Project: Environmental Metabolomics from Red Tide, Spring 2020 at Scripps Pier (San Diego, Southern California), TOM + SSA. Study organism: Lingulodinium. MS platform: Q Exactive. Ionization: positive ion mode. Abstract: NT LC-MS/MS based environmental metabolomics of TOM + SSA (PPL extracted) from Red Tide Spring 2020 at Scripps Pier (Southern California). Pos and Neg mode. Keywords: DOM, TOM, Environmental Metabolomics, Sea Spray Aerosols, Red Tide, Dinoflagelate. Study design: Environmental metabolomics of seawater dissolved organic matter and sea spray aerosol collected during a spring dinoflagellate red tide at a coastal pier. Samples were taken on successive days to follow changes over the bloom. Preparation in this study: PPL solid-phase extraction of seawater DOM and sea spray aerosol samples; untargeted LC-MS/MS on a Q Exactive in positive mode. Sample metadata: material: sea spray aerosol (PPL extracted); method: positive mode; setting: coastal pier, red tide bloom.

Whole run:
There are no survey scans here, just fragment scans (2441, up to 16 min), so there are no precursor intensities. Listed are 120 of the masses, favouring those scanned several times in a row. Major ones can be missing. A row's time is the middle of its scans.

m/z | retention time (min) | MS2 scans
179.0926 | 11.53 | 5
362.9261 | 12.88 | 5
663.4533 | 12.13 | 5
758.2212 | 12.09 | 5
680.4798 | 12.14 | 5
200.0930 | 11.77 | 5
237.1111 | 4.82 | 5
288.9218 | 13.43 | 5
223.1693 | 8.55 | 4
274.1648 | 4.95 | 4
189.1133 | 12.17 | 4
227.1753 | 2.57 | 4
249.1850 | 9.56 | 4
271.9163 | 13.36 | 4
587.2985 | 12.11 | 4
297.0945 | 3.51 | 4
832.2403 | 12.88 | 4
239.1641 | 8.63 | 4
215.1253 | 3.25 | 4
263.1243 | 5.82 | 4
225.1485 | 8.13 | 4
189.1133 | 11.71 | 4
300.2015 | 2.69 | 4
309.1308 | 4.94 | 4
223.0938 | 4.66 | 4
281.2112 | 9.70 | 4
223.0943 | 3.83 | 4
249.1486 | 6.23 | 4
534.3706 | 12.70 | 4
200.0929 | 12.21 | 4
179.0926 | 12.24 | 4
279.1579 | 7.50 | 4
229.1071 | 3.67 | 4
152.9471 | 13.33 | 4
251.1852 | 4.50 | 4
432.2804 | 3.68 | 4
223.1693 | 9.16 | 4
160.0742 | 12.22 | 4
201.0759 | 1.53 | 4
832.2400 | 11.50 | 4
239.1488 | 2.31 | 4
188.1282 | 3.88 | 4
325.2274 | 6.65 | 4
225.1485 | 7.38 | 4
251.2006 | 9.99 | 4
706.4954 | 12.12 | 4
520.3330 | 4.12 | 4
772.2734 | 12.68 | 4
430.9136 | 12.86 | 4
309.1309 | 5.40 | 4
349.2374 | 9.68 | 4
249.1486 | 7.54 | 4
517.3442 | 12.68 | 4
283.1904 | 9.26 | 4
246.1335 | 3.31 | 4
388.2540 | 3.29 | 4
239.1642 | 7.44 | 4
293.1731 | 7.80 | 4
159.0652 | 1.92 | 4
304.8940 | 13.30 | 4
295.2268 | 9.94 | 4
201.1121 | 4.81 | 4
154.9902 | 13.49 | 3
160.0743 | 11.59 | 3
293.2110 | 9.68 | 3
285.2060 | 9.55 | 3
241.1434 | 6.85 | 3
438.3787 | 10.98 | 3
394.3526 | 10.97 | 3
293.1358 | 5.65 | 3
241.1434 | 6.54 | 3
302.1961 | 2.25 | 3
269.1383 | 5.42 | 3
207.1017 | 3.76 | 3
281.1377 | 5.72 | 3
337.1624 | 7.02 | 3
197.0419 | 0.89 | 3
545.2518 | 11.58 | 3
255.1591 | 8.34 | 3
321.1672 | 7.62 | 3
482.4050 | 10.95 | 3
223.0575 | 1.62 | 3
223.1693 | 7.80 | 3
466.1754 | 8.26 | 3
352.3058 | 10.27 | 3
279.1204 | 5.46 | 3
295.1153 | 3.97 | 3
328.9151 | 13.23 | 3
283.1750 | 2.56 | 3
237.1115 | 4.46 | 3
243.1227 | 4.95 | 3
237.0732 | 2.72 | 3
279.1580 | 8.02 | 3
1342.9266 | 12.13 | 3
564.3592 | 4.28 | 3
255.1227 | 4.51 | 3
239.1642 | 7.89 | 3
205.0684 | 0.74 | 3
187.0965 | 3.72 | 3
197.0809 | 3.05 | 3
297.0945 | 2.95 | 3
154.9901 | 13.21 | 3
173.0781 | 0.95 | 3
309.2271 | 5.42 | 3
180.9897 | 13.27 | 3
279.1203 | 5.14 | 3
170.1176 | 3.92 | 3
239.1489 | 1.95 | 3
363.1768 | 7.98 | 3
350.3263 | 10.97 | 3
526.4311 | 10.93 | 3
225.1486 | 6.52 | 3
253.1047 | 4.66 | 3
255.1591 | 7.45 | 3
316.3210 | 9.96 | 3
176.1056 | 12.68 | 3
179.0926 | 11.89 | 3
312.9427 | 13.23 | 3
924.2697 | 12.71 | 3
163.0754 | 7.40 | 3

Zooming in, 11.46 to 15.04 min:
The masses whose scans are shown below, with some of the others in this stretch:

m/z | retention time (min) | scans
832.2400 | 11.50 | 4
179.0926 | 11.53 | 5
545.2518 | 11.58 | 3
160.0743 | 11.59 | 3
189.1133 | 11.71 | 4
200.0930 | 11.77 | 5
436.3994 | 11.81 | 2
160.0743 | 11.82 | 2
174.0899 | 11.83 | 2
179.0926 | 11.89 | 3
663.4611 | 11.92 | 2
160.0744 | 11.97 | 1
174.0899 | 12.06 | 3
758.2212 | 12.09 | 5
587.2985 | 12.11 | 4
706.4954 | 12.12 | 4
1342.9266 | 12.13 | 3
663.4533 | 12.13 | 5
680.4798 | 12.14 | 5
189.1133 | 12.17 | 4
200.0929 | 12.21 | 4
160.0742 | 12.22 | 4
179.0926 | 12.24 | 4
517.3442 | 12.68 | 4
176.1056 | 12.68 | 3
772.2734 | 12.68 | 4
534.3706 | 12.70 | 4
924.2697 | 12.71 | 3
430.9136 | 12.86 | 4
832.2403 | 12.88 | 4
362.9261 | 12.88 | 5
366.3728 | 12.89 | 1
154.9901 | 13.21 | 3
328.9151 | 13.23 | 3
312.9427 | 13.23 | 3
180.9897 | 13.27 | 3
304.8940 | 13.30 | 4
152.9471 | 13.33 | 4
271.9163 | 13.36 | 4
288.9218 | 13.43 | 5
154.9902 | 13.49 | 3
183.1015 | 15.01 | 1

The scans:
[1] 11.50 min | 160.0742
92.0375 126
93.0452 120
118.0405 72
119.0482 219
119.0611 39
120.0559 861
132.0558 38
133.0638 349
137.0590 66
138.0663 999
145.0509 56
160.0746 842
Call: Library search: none. No confident formula. Losses from the precursor: HCN to 133.0638. Small ions: 145.0509 C7H5N4+, 120.0559 C6H6N3+, 118.0405 C6H4N3+, 93.0452 C5H5N2+.

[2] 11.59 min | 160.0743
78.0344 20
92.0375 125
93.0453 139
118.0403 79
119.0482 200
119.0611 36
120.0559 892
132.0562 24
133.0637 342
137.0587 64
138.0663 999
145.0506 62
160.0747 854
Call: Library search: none. No confident formula. Losses from the precursor: HCN to 133.0637. Small ions: 120.0559 C6H6N3+, 118.0403 C6H4N3+, 93.0453 C5H5N2+.

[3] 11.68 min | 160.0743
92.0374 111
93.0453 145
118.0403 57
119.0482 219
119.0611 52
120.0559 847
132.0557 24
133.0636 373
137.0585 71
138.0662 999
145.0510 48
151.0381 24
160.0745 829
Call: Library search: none. No confident formula. Losses from the precursor: HCN to 133.0636. Small ions: 120.0559 C6H6N3+, 119.0611 C7H7N2+, 118.0403 C6H4N3+, 93.0453 C5H5N2+.

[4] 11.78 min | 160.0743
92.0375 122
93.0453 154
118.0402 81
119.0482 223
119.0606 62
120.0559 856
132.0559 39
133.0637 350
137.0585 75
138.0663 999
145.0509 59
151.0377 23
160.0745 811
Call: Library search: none. No confident formula. Losses from the precursor: HCN to 133.0637. Small ions: 145.0509 C7H5N4+, 120.0559 C6H6N3+, 119.0606 C7H7N2+, 118.0402 C6H4N3+, 93.0453 C5H5N2+.

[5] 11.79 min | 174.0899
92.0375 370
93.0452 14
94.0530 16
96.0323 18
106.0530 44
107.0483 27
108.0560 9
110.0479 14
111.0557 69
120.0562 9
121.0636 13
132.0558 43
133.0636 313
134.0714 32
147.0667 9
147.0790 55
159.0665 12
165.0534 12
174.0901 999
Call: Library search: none. No confident formula. Losses from the precursor: HCN to 147.0790. Small ions: 134.0714 C7H8N3+, 132.0558 C7H6N3+.

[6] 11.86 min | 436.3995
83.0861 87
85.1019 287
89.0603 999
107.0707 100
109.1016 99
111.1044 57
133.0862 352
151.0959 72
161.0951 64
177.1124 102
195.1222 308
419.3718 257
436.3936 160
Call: [M+NH4]+ of C24H50O5; probably 2-[2-[2-(2-hexadecoxyethoxy)ethoxy]ethoxy]ethanol, CCCCCCCCCCCCCCCCOCCOCCOCCOCCO or a near isomer. Class: Organooxygen compounds.
Annotated peaks:
- m/z 83.0861 C6H11+
- m/z 85.1019 C6H13+
- m/z 107.0707 C4H11O3+
- m/z 109.1016 C8H13+

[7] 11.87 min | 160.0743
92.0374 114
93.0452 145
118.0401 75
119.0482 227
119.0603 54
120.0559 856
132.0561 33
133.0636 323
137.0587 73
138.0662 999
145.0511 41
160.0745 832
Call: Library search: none. No confident formula. Losses from the precursor: HCN to 133.0636. Small ions: 120.0559 C6H6N3+, 119.0603 C7H7N2+, 118.0401 C6H4N3+, 93.0452 C5H5N2+.

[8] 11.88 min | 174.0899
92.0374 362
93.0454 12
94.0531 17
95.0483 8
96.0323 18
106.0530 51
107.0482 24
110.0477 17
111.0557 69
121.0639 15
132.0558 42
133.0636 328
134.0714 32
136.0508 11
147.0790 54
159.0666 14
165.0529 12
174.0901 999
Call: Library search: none. No confident formula. Losses from the precursor: HCN to 147.0790. Small ions: 134.0714 C7H8N3+, 132.0558 C7H6N3+.

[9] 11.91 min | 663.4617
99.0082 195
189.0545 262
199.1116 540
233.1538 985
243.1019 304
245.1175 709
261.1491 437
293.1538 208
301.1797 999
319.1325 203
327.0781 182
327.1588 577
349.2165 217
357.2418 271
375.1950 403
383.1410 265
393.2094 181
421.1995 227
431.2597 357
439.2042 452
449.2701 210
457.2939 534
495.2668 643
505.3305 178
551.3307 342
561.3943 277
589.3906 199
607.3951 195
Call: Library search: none. No confident formula. Small ions: 99.0082 C4H3O3+.

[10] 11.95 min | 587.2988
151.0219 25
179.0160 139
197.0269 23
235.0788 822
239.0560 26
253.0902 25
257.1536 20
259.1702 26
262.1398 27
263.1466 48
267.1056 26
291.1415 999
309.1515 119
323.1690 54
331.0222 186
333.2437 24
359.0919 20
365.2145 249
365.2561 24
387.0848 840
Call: Tentative composition C30H52O5PS2+.
Annotated peaks:
- m/z 179.0160 C9H7O2S+
- m/z 235.0788 C13H15O2S+
- m/z 263.1466 C16H23OS+
- m/z 291.1415 C17H23O2S+

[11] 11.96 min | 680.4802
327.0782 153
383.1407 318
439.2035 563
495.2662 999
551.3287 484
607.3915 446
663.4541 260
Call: [M+NH4]+ of C42H63O4P, probably Tris(2,4-di-tert-butylphenyl)phosphate, CC(C)(C)c1ccc(OP(=O)(Oc2ccc(C(C)(C)C)cc2C(C)(C)C)Oc2ccc(C(C)(C)C)cc2C(C)(C)C)c(C(C)(C)C)c1.
Annotated peaks:
- m/z 327.0782 C18H16O4P+
- m/z 439.2035 C26H32O4P+
- m/z 495.2662 C30H40O4P+
- m/z 551.3287 C34H48O4P+
- m/z 607.3915 C38H56O4P+
- m/z 663.4541 C42H64O4P+
Chance of each structure for C42H63O4P [M+NH4]+:
- Tris(2,4-di-tert-butylphenyl)phosphate, CC(C)(C)c1ccc(OP(=O)(Oc2ccc(C(C)(C)C)cc2C(C)(C)C)Oc2ccc(C(C)(C)C)cc2C(C)(C)C)c(C(C)(C)C)c1 84%
- none of these 16%

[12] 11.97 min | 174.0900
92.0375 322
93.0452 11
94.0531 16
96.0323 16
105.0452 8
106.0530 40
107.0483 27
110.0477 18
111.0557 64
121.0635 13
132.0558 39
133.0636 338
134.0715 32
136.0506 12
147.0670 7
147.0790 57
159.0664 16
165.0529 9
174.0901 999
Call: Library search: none. No confident formula. Losses from the precursor: HCN to 147.0790. Small ions: 134.0715 C7H8N3+, 132.0558 C7H6N3+.

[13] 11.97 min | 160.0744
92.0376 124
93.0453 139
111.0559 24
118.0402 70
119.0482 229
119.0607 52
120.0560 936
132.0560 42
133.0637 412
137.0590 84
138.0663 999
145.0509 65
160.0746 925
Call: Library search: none. No confident formula. Losses from the precursor: HCN to 133.0637. Small ions: 145.0509 C7H5N4+, 120.0560 C6H6N3+, 119.0607 C7H7N2+, 118.0402 C6H4N3+, 93.0453 C5H5N2+.

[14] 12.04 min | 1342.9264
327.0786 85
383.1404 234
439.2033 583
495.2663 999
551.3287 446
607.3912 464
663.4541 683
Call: Elutes with scan 11, and the two masses fit one molecule, C42H63O4P, as [M+NH4]+ there and [2M+NH4]+ here. [2M+NH4]+ of C42H63O4P, probably Tris(2,4-di-tert-butylphenyl)phosphate, CC(C)(C)c1ccc(OP(=O)(Oc2ccc(C(C)(C)C)cc2C(C)(C)C)Oc2ccc(C(C)(C)C)cc2C(C)(C)C)c(C(C)(C)C)c1. This ion alone may not settle the call.
Annotated peaks:
- m/z 327.0786 C18H16O4P+
- m/z 383.1404 C15H29O7P2+
- m/z 439.2033 C19H37O7P2+

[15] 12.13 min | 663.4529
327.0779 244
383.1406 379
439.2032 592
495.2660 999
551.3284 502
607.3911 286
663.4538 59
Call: Elutes with scan 11, and the two masses fit one molecule, C42H63O4P, as [M+NH4]+ there and [M+H]+ here. Putatively Tris(2,4-di-tert-butylphenyl)phosphate (C42H63O4P, [M+H]+): c1(C(C)(C)C)ccc(OP(=O)(Oc2ccc(C(C)(C)C)cc2C(C)(C)C)Oc2ccc(C(C)(C)C)cc2C(C)(C)C)c(C(C)(C)C)c1.
Annotated peaks:
- m/z 495.2660 C30H40O4P+
- m/z 663.4538 C42H64O4P+ (precursor)

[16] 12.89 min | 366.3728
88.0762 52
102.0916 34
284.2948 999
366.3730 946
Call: Tentatively N-cyclohexyloctadecanamide, CCCCCCCCCCCCCCCCCC(=O)NC1CCCCC1 or a related isomer (C24H47NO, [M+H]+).
Annotated peaks:
- m/z 88.0762 C4H10NO+
- m/z 284.2948 C18H38NO+
- m/z 366.3730 C24H48NO+ (precursor)

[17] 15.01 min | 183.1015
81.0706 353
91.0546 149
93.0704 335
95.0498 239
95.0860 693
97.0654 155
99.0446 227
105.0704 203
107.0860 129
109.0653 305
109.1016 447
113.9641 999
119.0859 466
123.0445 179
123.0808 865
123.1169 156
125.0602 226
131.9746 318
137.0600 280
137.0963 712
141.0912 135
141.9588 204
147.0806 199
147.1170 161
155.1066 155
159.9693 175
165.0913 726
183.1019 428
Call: Likely formula C10H14O3 ([M+H]+, ion C10H15O3+).
Annotated peaks:
- m/z 81.0706 C6H9+
- m/z 91.0546 C7H7+
- m/z 93.0704 C7H9+
- m/z 95.0498 C6H7O+
- m/z 95.0860 C7H11+
- m/z 97.0654 C6H9O+
- m/z 99.0446 C5H7O2+
- m/z 105.0704 C8H9+
- m/z 107.0860 C8H11+
- m/z 109.0653 C7H9O+
- m/z 109.1016 C8H13+
- m/z 119.0859 C9H11+
- m/z 123.0445 C7H7O2+
- m/z 125.0602 C7H9O2+
- m/z 137.0600 C8H9O2+
- m/z 141.0912 C8H13O2+
- m/z 147.0806 C10H11O+
- m/z 155.1066 C9H15O2+
- m/z 165.0913 C10H13O2+
- m/z 183.1019 C10H15O3+ (precursor)

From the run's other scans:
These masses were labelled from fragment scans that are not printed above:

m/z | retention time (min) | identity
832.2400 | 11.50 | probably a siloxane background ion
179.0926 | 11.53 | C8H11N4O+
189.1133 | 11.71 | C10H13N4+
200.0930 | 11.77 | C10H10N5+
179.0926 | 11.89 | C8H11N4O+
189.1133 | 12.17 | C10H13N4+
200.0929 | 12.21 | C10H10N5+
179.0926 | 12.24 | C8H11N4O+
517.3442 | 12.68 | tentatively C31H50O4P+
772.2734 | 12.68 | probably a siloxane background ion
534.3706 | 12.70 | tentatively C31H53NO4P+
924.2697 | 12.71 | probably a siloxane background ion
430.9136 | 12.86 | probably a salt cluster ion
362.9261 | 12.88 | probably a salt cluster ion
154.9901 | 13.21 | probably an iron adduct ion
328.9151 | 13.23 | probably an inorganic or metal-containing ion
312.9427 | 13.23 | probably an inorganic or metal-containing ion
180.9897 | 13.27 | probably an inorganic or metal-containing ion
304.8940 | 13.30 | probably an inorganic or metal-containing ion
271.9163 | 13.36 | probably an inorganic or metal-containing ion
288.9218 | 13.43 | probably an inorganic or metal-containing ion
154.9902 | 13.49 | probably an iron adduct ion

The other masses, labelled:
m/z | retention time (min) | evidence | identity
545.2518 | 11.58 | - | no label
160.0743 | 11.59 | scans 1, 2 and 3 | no label
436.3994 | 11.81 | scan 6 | likely 2-[2-[2-(2-hexadecoxyethoxy)ethoxy]ethoxy]ethanol or an isomer, C24H50O5 [M+NH4]+, usually a lab contaminant
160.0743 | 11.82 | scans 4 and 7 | no label
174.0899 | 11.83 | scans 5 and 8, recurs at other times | no label (perhaps background, or a peak's tail)
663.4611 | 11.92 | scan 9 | no label
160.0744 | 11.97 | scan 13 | no label
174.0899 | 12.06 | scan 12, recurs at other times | no label (perhaps background, or a peak's tail)
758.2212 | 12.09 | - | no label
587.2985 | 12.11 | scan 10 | tentatively C30H52O5PS2+
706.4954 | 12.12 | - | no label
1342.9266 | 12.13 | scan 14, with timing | probably [2M+NH4]+ of the molecule that gives 663.4533 (putatively Tris(2,4-di-tert-butylphenyl)phosphate), usually a lab contaminant
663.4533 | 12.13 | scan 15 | putatively Tris(2,4-di-tert-butylphenyl)phosphate, C42H63O4P [M+H]+, usually a lab contaminant
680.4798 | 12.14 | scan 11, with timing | probably [M+NH4]+ of the molecule that gives 663.4533 (putatively Tris(2,4-di-tert-butylphenyl)phosphate), usually a lab contaminant
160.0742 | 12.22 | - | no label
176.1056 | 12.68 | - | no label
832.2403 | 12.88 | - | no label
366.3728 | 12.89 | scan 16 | tentatively N-cyclohexyloctadecanamide or an isomer, C24H47NO [M+H]+, usually a lab contaminant
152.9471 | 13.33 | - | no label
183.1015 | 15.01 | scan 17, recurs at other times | probably C10H14O3 [M+H]+ (perhaps background, or a peak's tail)

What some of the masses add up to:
- At 12.13 min, 3 masses probably come from one molecule, putatively Tris(2,4-di-tert-butylphenyl)phosphate (C42H63O4P), usually a lab contaminant: 663.4533 [M+H]+, 680.4798 [M+NH4]+ and 1342.9266 [2M+NH4]+.